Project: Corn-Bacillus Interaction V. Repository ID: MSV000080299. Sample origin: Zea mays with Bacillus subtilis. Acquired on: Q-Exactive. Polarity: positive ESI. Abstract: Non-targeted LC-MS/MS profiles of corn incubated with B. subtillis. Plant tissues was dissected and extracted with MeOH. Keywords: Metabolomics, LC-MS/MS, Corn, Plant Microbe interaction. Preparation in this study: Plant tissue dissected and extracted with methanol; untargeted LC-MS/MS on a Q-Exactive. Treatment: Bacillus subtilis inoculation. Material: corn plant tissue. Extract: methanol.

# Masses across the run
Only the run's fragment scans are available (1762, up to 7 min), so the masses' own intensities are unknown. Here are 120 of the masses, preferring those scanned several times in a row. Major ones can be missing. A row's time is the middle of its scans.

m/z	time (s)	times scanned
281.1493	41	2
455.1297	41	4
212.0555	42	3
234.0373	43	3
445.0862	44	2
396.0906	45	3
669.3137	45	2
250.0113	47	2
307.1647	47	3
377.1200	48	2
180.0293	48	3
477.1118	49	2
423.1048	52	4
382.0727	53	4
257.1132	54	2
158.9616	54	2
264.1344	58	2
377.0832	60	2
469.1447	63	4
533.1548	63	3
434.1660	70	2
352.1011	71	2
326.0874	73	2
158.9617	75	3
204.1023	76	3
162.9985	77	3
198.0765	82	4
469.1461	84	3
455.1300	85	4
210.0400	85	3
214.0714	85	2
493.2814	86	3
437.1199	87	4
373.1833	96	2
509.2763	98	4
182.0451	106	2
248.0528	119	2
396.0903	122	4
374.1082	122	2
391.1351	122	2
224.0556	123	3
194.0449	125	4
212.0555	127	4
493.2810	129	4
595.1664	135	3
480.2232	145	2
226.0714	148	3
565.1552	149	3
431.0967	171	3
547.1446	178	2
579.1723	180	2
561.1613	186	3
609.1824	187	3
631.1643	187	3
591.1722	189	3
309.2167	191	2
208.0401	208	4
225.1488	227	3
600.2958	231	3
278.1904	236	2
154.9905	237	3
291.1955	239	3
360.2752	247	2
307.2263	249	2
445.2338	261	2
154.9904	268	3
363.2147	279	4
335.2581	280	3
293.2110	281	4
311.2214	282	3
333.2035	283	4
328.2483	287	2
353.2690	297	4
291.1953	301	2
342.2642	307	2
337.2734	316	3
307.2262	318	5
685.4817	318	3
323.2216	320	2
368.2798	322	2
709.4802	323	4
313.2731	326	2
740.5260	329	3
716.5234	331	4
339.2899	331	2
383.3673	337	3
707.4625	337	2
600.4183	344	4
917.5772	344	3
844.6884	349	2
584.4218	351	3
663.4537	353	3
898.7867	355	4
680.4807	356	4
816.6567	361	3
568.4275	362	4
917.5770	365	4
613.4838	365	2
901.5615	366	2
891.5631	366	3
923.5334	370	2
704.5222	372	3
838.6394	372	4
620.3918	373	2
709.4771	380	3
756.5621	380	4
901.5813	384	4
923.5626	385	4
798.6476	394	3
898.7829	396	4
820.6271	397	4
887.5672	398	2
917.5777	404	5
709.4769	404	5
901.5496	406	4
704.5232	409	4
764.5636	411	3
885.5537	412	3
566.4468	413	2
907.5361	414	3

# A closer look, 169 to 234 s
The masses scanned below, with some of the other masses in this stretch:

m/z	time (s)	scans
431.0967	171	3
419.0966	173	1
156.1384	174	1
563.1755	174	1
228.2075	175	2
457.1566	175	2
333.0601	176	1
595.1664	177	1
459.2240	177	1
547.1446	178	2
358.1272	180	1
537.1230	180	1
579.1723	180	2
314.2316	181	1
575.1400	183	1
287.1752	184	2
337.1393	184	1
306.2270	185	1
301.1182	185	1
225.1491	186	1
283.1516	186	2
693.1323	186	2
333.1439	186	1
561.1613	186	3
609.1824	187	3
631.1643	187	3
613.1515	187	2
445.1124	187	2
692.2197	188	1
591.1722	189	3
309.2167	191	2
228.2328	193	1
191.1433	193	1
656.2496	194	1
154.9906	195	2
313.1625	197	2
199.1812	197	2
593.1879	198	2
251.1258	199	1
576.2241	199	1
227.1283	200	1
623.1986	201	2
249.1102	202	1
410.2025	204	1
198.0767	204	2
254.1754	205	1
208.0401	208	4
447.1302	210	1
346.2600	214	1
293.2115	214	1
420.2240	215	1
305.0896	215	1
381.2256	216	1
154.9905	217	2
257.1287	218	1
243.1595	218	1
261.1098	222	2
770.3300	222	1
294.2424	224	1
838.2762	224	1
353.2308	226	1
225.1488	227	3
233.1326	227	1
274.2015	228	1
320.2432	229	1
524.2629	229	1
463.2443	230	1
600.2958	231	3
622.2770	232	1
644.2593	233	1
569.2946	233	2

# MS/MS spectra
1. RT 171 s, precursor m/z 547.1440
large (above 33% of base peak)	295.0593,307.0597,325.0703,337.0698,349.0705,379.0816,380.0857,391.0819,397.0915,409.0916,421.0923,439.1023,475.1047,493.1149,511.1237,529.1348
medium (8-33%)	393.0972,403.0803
Ion C26H27O13+, likely [M+H]+ of C26H26O13; structure open. Likely class: Flavonoids.
Annotated peaks:
295.0593 C17H11O5+
307.0597 C18H11O5+
325.0703 C18H13O6+
337.0698 C19H13O6+
349.0705 C20H13O6+ loss of C6H14O7
379.0816 C21H15O7+ loss of C5H12O6
393.0972 C22H17O7+ loss of C4H10O6
397.0915 C21H17O8+ loss of C5H10O5
403.0803 C23H15O7+
409.0916 C22H17O8+ loss of C4H10O5
421.0923 C23H17O8+
439.1023 C23H19O9+ loss of C3H8O4
475.1047 C26H19O9+
493.1149 C26H21O10+ loss of 3 H2O
511.1237 C26H23O11+ loss of 2 H2O
529.1348 C26H25O12+ loss of H2O

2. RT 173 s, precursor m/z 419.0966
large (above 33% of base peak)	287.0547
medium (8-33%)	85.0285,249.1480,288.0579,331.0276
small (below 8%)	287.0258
Composition C20H19O10+; not identified further. Likely class: Flavonoids.
Annotated peaks:
85.0285 C4H5O2+
287.0547 C15H11O6+ loss of C5H8O4

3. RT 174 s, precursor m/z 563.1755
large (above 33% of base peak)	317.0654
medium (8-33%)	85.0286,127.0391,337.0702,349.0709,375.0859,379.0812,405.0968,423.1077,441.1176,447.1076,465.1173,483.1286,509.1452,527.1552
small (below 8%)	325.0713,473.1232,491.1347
Ion C27H31O13+, likely [M+H]+ of C27H30O13; structure open.
Annotated peaks:
85.0286 C4H5O2+
127.0391 C6H7O3+
317.0654 C16H13O7+
325.0713 C18H13O6+
337.0702 C19H13O6+
441.1176 C23H21O9+ loss of C4H10O4
447.1076 C25H19O8+
465.1173 C25H21O9+
473.1232 C27H21O8+
483.1286 C25H23O10+
491.1347 C27H23O9+
509.1452 C27H25O10+ loss of 3 H2O
527.1552 C27H27O11+ loss of 2 H2O

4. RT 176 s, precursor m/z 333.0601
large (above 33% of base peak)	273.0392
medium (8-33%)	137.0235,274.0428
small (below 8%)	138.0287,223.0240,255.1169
Ion C16H13O8+, likely [M+H]+ of C16H12O8; structure open.
Annotated peaks:
137.0235 C7H5O3+ loss of C9H8O5
273.0392 C14H9O6+ loss of C2H4O2
Possible structures for C16H12O8 [M+H]+ (probability):
COC(=O)C12Oc3cccc(O)c3C(=O)C1=C(O)OC=C(C)C2=O (0.13)
COC1(C(=O)c2ccc(O)c(O)c2)Oc2cc(O)cc(O)c2C1=O (0.04)
Xanthepinone, COC(=O)C1(O)C(=O)C(C)=COc2oc3cccc(O)c3c(=O)c21 (0.03)
other (0.80)

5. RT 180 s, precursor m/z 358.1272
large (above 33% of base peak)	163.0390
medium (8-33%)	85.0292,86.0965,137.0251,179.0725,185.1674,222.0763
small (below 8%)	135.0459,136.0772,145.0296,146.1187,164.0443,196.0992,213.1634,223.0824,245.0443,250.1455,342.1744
Tentative composition C19H20NO6+. A better scan would help confirm this.
Annotated peaks:
85.0292 C4H5O2+
86.0965 C5H12N+
163.0390 C9H7O3+ loss of C10H13NO3
222.0763 C11H12NO4+ loss of C8H8O2
245.0443 C13H9O5+ loss of C6H11NO
Possible structures for C19H19NO6 [M+H]+ (probability):
O=C(O)COc1ccc(CCNC(=O)C=Cc2ccc(O)c(O)c2)cc1 (0.13)
other (0.87)

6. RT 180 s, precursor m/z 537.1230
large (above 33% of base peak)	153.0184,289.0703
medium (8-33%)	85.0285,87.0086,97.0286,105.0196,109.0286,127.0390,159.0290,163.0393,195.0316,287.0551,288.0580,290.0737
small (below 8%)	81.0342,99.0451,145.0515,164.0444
[M+H]+ of C24H24O14; a weak lead is O=C(O)CC(=O)OCC1OC(Oc2cc(O)c3c(c2)OC(c2ccc(O)c(O)c2)CC3=O)C(O)C(O)C1O or something close to it.
Annotated peaks:
81.0342 C5H5O+
85.0285 C4H5O2+
87.0086 C3H3O3+
97.0286 C5H5O2+
99.0451 C5H7O2+
109.0286 C6H5O2+
127.0390 C6H7O3+
153.0184 C7H5O4+
159.0290 C6H7O5+
163.0393 C9H7O3+
287.0551 C15H11O6+
289.0703 C15H13O6+
Possible structures for C24H24O14 [M+H]+ (probability):
O=C(O)CC(=O)OCC1OC(Oc2cc(O)c3c(c2)OC(c2ccc(O)c(O)c2)CC3=O)C(O)C(O)C1O (0.38)
O=C(O)CC(=O)OCC1OC(Oc2cc(O)cc3c2C(=O)CC(c2ccc(O)c(O)c2)O3)C(O)C(O)C1O (in silico) (0.06)
other (0.56)

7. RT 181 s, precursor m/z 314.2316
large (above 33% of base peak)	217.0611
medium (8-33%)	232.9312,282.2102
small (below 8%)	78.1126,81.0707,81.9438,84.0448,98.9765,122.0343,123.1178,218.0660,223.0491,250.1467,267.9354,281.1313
Tentative composition C17H32NO4+. A better scan would help confirm this. Much of the strong signal is not assigned to this ion.

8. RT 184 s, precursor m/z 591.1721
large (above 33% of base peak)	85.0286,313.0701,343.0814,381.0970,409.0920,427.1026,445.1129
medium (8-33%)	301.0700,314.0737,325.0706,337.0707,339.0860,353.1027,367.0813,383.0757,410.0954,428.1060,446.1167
Level 3: related to the [M+H]+ ion of Cassiaoccidentalin A, CC1OC(c2c(O)cc3oc(-c4ccc(O)cc4)cc(=O)c3c2O)C(OC2OC(C)C(O)C(O)C2O)C(=O)C1O, with +CH2O (+30.0106 Da). Formula C28H30O14, [M+H]+. The link is tentative.
Annotated peaks:
85.0286 C4H5O2+
301.0700 C16H13O6+
313.0701 C17H13O6+
325.0706 C18H13O6+
337.0707 C19H13O6+
339.0860 C19H15O6+
343.0814 C18H15O7+
353.1027 C20H17O6+
367.0813 C20H15O7+
381.0970 C21H17O7+
383.0757 C20H15O8+
409.0920 C22H17O8+ loss of C6H14O6
427.1026 C22H19O9+ loss of C6H12O5
445.1129 C22H21O10+ loss of C6H10O4

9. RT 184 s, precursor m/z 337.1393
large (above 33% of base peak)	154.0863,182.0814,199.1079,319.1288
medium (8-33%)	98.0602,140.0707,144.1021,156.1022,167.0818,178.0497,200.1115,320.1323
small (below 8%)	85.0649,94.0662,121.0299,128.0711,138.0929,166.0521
Ion C16H21N2O6+; neutral C16H20N2O6, RDBE 8; structure open.
Annotated peaks:
85.0649 C5H9O+
94.0662 C6H8N+
98.0602 C5H8NO+
128.0711 C6H10NO2+
140.0707 C7H10NO2+ loss of C9H11NO4
144.1021 C7H14NO2+ loss of C9H7NO4
154.0863 C8H12NO2+ loss of C8H9NO4
156.1022 C8H14NO2+ loss of C8H7NO4
167.0818 C8H11N2O2+ loss of C8H10O4
178.0497 C9H8NO3+ loss of C7H13NO3
182.0814 C9H12NO3+ loss of C7H9NO3
199.1079 C9H15N2O3+ loss of C7H6O3
319.1288 C16H19N2O5+ loss of H2O

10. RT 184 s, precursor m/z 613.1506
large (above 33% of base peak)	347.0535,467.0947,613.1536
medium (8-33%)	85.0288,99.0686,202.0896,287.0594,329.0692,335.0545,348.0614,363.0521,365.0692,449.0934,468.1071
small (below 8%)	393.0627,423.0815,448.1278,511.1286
Ion C28H30NaO14+, likely [M+Na]+ of C28H30O14; structure open.
Annotated peaks:
85.0288 C4H5O2+
287.0594 C8H15O11+
329.0692 C8H18NaO12+
365.0692 C11H18NaO12+
449.0934 C17H21O14+ loss of C11H9Na
467.0947 C22H20NaO10+ loss of C6H10O4
468.1071 C24H20O10+•
613.1536 C28H30NaO14+ (precursor)

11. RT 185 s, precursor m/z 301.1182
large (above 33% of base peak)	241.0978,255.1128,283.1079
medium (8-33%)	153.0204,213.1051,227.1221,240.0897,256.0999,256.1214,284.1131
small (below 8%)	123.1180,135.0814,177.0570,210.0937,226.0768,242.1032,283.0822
Composition C16H17N2O4+; not identified further.
Annotated peaks:
240.0897 C14H12N2O2+•
241.0978 C14H13N2O2+ loss of C2H4O2
255.1128 C15H15N2O2+ loss of CH2O2
256.1214 C15H16N2O2+•
283.1079 C16H15N2O3+ loss of H2O

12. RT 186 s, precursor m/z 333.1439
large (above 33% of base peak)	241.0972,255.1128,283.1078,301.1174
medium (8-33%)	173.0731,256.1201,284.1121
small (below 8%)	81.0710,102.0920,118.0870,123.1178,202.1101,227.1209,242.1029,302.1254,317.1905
Ion C17H21N2O5+, likely [M+H]+ of C17H20N2O5; structure open.
Annotated peaks:
118.0870 C5H12NO2+
123.1178 C9H15+
241.0972 C14H13N2O2+ loss of C3H8O3
255.1128 C15H15N2O2+ loss of C2H6O3
256.1201 C15H16N2O2+•
283.1078 C16H15N2O3+
301.1174 C16H17N2O4+ loss of CH4O

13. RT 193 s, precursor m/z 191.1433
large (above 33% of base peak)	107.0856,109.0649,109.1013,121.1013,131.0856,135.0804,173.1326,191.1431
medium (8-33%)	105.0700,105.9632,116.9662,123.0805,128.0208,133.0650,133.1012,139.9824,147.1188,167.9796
Composition C13H19O+; not identified further.
Annotated peaks:
105.0700 C8H9+ loss of C5H10O
107.0856 C8H11+ loss of C5H8O
109.0649 C7H9O+ loss of C6H10
109.1013 C8H13+ loss of C5H6O
121.1013 C9H13+ loss of C4H6O
123.0805 C8H11O+ loss of C5H8
131.0856 C10H11+ loss of C3H8O
133.0650 C9H9O+ loss of C4H10
133.1012 C10H13+ loss of C3H6O
135.0804 C9H11O+ loss of C4H8
173.1326 C13H17+ loss of H2O
191.1431 C13H19O+ (precursor)

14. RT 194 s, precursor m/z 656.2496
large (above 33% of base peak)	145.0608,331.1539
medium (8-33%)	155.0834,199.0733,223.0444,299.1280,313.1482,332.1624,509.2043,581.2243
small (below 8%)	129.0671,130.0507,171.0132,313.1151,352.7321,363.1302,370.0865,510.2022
Small ions: 145.0608 C5H9N2O3+, 130.0507 C5H8NO3+. No formula scored well. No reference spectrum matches.

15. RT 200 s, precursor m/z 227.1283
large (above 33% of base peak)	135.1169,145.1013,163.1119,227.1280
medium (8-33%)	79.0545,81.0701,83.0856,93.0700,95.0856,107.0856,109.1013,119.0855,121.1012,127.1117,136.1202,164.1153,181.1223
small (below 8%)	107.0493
Ion C12H19O4+, likely [M+H]+ of C12H18O4; structure open.
Annotated peaks:
79.0545 C6H7+ loss of C6H12O4
81.0701 C6H9+ loss of C6H10O4
83.0856 C6H11+ loss of C6H8O4
93.0700 C7H9+ loss of C5H10O4
95.0856 C7H11+ loss of C5H8O4
107.0493 C7H7O+ loss of C5H12O3
107.0856 C8H11+ loss of C4H8O4
109.1013 C8H13+ loss of C4H6O4
119.0855 C9H11+ loss of C3H8O4
121.1012 C9H13+ loss of C3H6O4
127.1117 C8H15O+ loss of C4H4O3
135.1169 C10H15+ loss of C2H4O4
145.1013 C11H13+
163.1119 C11H15O+ loss of CH2O2 + H2O
181.1223 C11H17O2+ loss of CH2O2
227.1280 C12H19O4+ (precursor)

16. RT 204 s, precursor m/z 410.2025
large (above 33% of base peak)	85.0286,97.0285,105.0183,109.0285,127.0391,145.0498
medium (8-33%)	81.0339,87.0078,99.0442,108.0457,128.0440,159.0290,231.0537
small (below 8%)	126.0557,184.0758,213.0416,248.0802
Ion C17H32NO10+, likely [M+NH4]+ of C17H28O10; structure open.
Annotated peaks:
81.0339 C5H5O+
85.0286 C4H5O2+
87.0078 C3H3O3+
97.0285 C5H5O2+
99.0442 C5H7O2+
105.0183 C3H5O4+
109.0285 C6H5O2+
127.0391 C6H7O3+
145.0498 C6H9O4+
159.0290 C6H7O5+
184.0758 C12H10NO+
Possible structures for C17H28O10 [M+NH4]+ (probability):
CCCCCCCC(=O)OC1OC(COC(=O)CC(=O)O)C(O)C(O)C1O (in silico) (0.19)
other (0.81)

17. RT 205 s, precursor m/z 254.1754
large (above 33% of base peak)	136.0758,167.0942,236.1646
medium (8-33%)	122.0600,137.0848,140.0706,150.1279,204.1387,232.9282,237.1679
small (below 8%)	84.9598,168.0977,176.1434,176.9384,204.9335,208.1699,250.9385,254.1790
Ion C14H24NO3+, likely [M+H]+ of C14H23NO3; structure open.
Annotated peaks:
122.0600 C7H8NO+ loss of C7H16O2
136.0758 C8H10NO+ loss of C6H14O2
140.0706 C7H10NO2+ loss of C7H14O
150.1279 C10H16N+ loss of C4H8O3
167.0942 C9H13NO2+•
176.1434 C12H18N+ loss of C2H6O3
204.1387 C13H18NO+
208.1699 C13H22NO+ loss of CH2O2
236.1646 C14H22NO2+ loss of H2O

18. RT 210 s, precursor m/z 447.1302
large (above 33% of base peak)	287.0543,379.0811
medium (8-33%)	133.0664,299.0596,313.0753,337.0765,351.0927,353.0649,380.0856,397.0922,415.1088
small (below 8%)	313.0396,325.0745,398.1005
Ion C22H23O10+, likely [M+H]+ of C22H22O10; structure open.
Annotated peaks:
287.0543 C15H11O6+ loss of C7H12O4
353.0649 C19H13O7+
379.0811 C21H15O7+
397.0922 C21H17O8+

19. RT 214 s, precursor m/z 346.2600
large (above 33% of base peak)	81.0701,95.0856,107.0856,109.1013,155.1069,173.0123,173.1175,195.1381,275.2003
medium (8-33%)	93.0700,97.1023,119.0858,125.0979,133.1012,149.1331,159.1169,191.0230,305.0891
Ion C18H36NO5+, likely [M+NH4]+ of C18H32O5; structure open.
Annotated peaks:
81.0701 C6H9+
93.0700 C7H9+
95.0856 C7H11+
107.0856 C8H11+
109.1013 C8H13+
119.0858 C9H11+
133.1012 C10H13+
149.1331 C11H17+
155.1069 C9H15O2+ loss of C9H21NO3
159.1169 C12H15+
173.1175 C9H17O3+ loss of C9H19NO2
275.2003 C18H27O2+

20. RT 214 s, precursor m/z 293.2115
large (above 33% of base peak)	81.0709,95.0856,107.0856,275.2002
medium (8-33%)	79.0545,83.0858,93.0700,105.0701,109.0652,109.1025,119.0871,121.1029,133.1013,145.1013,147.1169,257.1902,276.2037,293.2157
Appears at about the same time as scan 19, and the two masses fit one molecule, C18H32O5, as [M+NH4]+ there and [M+H-2H2O]+ here. So this ion is probably C18H29O3+.
Annotated peaks:
79.0545 C6H7+
81.0709 C6H9+
83.0858 C6H11+
93.0700 C7H9+
95.0856 C7H11+ loss of C11H18O3
105.0701 C8H9+ loss of C10H20O3
107.0856 C8H11+ loss of C10H18O3
109.0652 C7H9O+ loss of C11H20O2
133.1013 C10H13+ loss of C8H16O3
145.1013 C11H13+ loss of C7H16O3
147.1169 C11H15+ loss of C7H14O3
257.1902 C18H25O+ loss of 2 H2O
275.2002 C18H27O2+ loss of H2O

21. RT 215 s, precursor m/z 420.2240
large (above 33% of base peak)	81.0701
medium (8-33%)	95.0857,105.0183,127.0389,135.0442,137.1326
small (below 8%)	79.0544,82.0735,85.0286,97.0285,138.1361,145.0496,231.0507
Ion C19H34NO9+, likely [M+NH4]+ of C19H30O9; structure open.
Annotated peaks:
79.0544 C6H7+
81.0701 C6H9+
85.0286 C4H5O2+
95.0857 C7H11+
97.0285 C5H5O2+
105.0183 C3H5O4+
127.0389 C6H7O3+
135.0442 C8H7O2+
137.1326 C10H17+
145.0496 C6H9O4+
231.0507 C9H11O7+ loss of C10H23NO2
Possible structures for C19H30O9 [M+NH4]+ (probability):
C=CC(C)(CCC=C(C)C)OC1OC(COC(=O)CC(=O)O)C(O)C(O)C1O (0.44)
CC(C)=CCCC(C)=CCOC1OC(COC(=O)CC(=O)O)C(O)C(O)C1O (0.33)
other (0.23)

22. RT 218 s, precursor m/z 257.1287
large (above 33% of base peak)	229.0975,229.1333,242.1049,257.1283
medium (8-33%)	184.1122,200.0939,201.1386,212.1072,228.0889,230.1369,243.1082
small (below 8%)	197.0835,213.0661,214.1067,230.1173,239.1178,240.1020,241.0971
Composition C15H17N2O2+; not identified further.
Annotated peaks:
184.1122 C13H14N+ loss of C2H3NO2
197.0835 C13H11NO+•
200.0939 C12H12N2O+•
201.1386 C13H17N2+ loss of C2O2
212.1072 C14H14NO+ loss of CH3NO
213.0661 C12H9N2O2+ loss of C3H8
228.0889 C13H12N2O2+•
229.0975 C13H13N2O2+ loss of C2H4
229.1333 C14H17N2O+ loss of CO
230.1173 C14H16NO2+ loss of HCN
239.1178 C15H15N2O+ loss of H2O
240.1020 C15H14NO2+ loss of NH3
241.0971 C14H13N2O2+ loss of CH4
242.1049 C14H14N2O2+•
257.1283 C15H17N2O2+ (precursor)

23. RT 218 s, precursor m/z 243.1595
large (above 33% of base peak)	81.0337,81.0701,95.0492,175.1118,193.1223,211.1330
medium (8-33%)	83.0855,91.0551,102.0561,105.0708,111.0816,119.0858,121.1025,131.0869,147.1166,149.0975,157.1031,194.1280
Ion C13H23O4+, likely [M+H]+ of C13H22O4; structure open.
Annotated peaks:
81.0337 C5H5O+ loss of C8H18O3
81.0701 C6H9+ loss of C7H14O4
83.0855 C6H11+ loss of C7H12O4
91.0551 C7H7+
95.0492 C6H7O+ loss of C7H16O3
105.0708 C8H9+
119.0858 C9H11+
147.1166 C11H15+
175.1118 C12H15O+
193.1223 C12H17O2+
211.1330 C12H19O3+ loss of CH4O

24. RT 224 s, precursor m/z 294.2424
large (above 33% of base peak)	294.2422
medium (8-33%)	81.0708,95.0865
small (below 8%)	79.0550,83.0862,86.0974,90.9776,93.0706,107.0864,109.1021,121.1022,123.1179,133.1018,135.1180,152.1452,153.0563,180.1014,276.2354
Tentative composition C18H32NO2+.
Annotated peaks:
79.0550 C6H7+
81.0708 C6H9+
83.0862 C6H11+
86.0974 C5H12N+
93.0706 C7H9+
95.0865 C7H11+ loss of C11H21NO2
107.0864 C8H11+ loss of C10H21NO2
109.1021 C8H13+ loss of C10H19NO2
121.1022 C9H13+ loss of C9H19NO2
133.1018 C10H13+ loss of C8H19NO2
180.1014 C10H14NO2+ loss of C8H18
294.2422 C18H32NO2+ (precursor)

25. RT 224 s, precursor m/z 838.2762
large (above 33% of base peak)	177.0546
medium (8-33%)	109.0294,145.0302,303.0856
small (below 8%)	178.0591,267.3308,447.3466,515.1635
[M+NH4]+ of C38H44O20: Smiglaside C (Not validated), COc1cc(C=CC(=O)OCC2OC(CO)(OC3OC(COC(C)=O)C(OC(C)=O)C(O)C3OC(C)=O)C(OC(=O)C=Cc3ccc(O)c(OC)c3)C2O)ccc1O, or an isomer much like it.
Annotated peaks:
109.0294 C6H5O2+
177.0546 C10H9O3+
303.0856 C16H15O6+
Possible structures for C38H44O20 [M+NH4]+ (probability):
Smiglaside C (Not validated), COc1cc(C=CC(=O)OCC2OC(CO)(OC3OC(COC(C)=O)C(OC(C)=O)C(O)C3OC(C)=O)C(OC(=O)C=Cc3ccc(O)c(OC)c3)C2O)ccc1O (0.35)
COc1cc(C=CC(=O)OCC2OC(COC(C)=O)(OC3OC(COC(C)=O)C(O)C(O)C3O)C(OC(=O)C=Cc3ccc(O)c(OC)c3)C2OC(C)=O)ccc1O (0.03)
other (0.62)

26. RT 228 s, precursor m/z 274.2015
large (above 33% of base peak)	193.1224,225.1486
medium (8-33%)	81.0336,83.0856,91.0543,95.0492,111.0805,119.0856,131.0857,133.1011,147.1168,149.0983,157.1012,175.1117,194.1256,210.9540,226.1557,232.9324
Ion C14H28NO4+, likely [M+NH4]+ of C14H24O4; structure open.
Annotated peaks:
81.0336 C5H5O+
83.0856 C6H11+ loss of C8H17NO4
91.0543 C7H7+
95.0492 C6H7O+
111.0805 C7H11O+ loss of C7H17NO3
119.0856 C9H11+
131.0857 C10H11+
133.1011 C10H13+
147.1168 C11H15+
157.1012 C12H13+
175.1117 C12H15O+
193.1224 C12H17O2+
225.1486 C13H21O3+
Possible structures for C14H24O4 [M+NH4]+ (probability):
methyl 7-(2-methoxy-5-oxocyclopentyl)heptanoate, COC(=O)CCCCCCC1C(=O)CCC1OC (0.21)
dimethyl (E)-dodec-2-enedioate, COC(=O)C=CCCCCCCCCC(=O)OC (0.09)
other (0.70)

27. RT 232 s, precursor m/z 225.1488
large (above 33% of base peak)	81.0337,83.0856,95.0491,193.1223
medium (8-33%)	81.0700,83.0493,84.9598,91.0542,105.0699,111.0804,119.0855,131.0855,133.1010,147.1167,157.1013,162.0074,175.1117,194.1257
Ion C13H21O3+, likely [M+H]+ of C13H20O3; structure open.
Annotated peaks:
81.0337 C5H5O+ loss of C8H16O2
81.0700 C6H9+ loss of C7H12O3
83.0493 C5H7O+ loss of C8H14O2
83.0856 C6H11+ loss of C7H10O3
91.0542 C7H7+ loss of C6H14O3
95.0491 C6H7O+ loss of C7H14O2
105.0699 C8H9+ loss of C5H12O3
111.0804 C7H11O+ loss of C6H10O2
119.0855 C9H11+ loss of C4H10O3
131.0855 C10H11+
133.1010 C10H13+ loss of C3H8O3
147.1167 C11H15+ loss of C2H6O3
157.1013 C12H13+
175.1117 C12H15O+
193.1223 C12H17O2+ loss of CH4O
Possible structures for C13H20O3 [M+H]+ (probability):
methyl 8-(furan-2-yl)octanoate, COC(=O)CCCCCCCc1ccco1 (0.35)
other (0.65)

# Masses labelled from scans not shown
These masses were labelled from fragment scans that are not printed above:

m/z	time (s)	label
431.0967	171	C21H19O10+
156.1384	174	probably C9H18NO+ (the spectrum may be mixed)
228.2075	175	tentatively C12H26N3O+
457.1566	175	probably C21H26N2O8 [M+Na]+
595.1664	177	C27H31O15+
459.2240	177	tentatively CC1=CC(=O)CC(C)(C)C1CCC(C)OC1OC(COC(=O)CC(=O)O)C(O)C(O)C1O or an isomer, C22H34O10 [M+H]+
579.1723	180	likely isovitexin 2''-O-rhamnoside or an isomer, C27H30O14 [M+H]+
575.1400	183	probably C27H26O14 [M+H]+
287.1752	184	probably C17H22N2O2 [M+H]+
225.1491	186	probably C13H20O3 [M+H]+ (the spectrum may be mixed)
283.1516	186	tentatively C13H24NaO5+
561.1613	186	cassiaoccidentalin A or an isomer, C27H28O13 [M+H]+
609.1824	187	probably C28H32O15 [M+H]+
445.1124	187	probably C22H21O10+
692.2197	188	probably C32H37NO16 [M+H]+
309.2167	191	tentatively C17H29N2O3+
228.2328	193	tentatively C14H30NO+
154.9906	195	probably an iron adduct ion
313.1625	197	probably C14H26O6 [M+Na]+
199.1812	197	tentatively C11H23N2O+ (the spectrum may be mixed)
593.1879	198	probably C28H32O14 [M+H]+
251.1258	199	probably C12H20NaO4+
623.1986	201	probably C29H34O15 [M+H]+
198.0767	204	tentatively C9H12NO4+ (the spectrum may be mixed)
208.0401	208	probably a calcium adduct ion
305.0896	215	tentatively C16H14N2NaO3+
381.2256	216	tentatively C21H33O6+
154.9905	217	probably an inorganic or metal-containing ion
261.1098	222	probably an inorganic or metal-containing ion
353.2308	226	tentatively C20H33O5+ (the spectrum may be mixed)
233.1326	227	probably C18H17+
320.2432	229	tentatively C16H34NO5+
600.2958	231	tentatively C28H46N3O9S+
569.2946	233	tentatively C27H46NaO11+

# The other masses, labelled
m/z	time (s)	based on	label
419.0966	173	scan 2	C20H19O10+
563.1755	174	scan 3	probably C27H30O13 [M+H]+
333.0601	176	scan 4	probably C16H12O8 [M+H]+
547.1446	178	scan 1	probably C26H26O13 [M+H]+
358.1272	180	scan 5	tentatively C19H20NO6+
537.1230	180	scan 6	tentatively O=C(O)CC(=O)OCC1OC(Oc2cc(O)c3c(c2)OC(c2ccc(O)c(O)c2)CC3=O)C(O)C(O)C1O or an isomer, C24H24O14 [M+H]+
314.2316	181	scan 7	tentatively C17H32NO4+ (the spectrum may be mixed)
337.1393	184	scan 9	C16H21N2O6+
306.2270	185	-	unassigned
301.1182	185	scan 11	C16H17N2O4+
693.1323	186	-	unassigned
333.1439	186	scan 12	probably C17H20N2O5 [M+H]+
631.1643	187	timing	probably [M+Na]+ of the molecule that gives 609.1824 (C28H32O15)
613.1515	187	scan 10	probably C28H30O14 [M+Na]+
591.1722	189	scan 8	probably C28H30O14 [M+H]+
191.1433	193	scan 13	C13H19O+
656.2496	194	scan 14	unassigned
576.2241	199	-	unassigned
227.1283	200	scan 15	probably C12H18O4 [M+H]+
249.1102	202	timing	probably [M+Na]+ of the molecule that gives 227.1283 (C12H18O4)
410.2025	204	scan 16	probably C17H28O10 [M+NH4]+
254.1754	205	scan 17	probably C14H23NO3 [M+H]+
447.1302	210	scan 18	probably C22H22O10 [M+H]+
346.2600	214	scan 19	probably C18H32O5 [M+NH4]+
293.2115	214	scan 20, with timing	probably [M+H-2H2O]+ of the molecule that gives 346.2600 (C18H32O5)
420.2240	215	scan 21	probably C19H30O9 [M+NH4]+
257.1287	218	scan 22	C15H17N2O2+
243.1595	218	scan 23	probably C13H22O4 [M+H]+
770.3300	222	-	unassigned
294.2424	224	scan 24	tentatively C18H32NO2+
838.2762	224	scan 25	Smiglaside C (Not validated) or an isomer, C38H44O20 [M+NH4]+
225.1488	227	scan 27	probably C13H20O3 [M+H]+
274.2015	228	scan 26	probably C14H24O4 [M+NH4]+
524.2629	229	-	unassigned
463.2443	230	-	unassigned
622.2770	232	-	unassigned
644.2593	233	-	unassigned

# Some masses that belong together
- At 187 s, 2 masses probably come from one molecule, C28H32O15: 609.1824 [M+H]+ and 631.1643 [M+Na]+.
- At 200 s, 2 masses probably come from one molecule, C12H18O4: 227.1283 [M+H]+ and 249.1102 [M+Na]+.
- At 214 s, 2 masses probably come from one molecule, C18H32O5: 346.2600 [M+NH4]+ and 293.2115 [M+H-2H2O]+.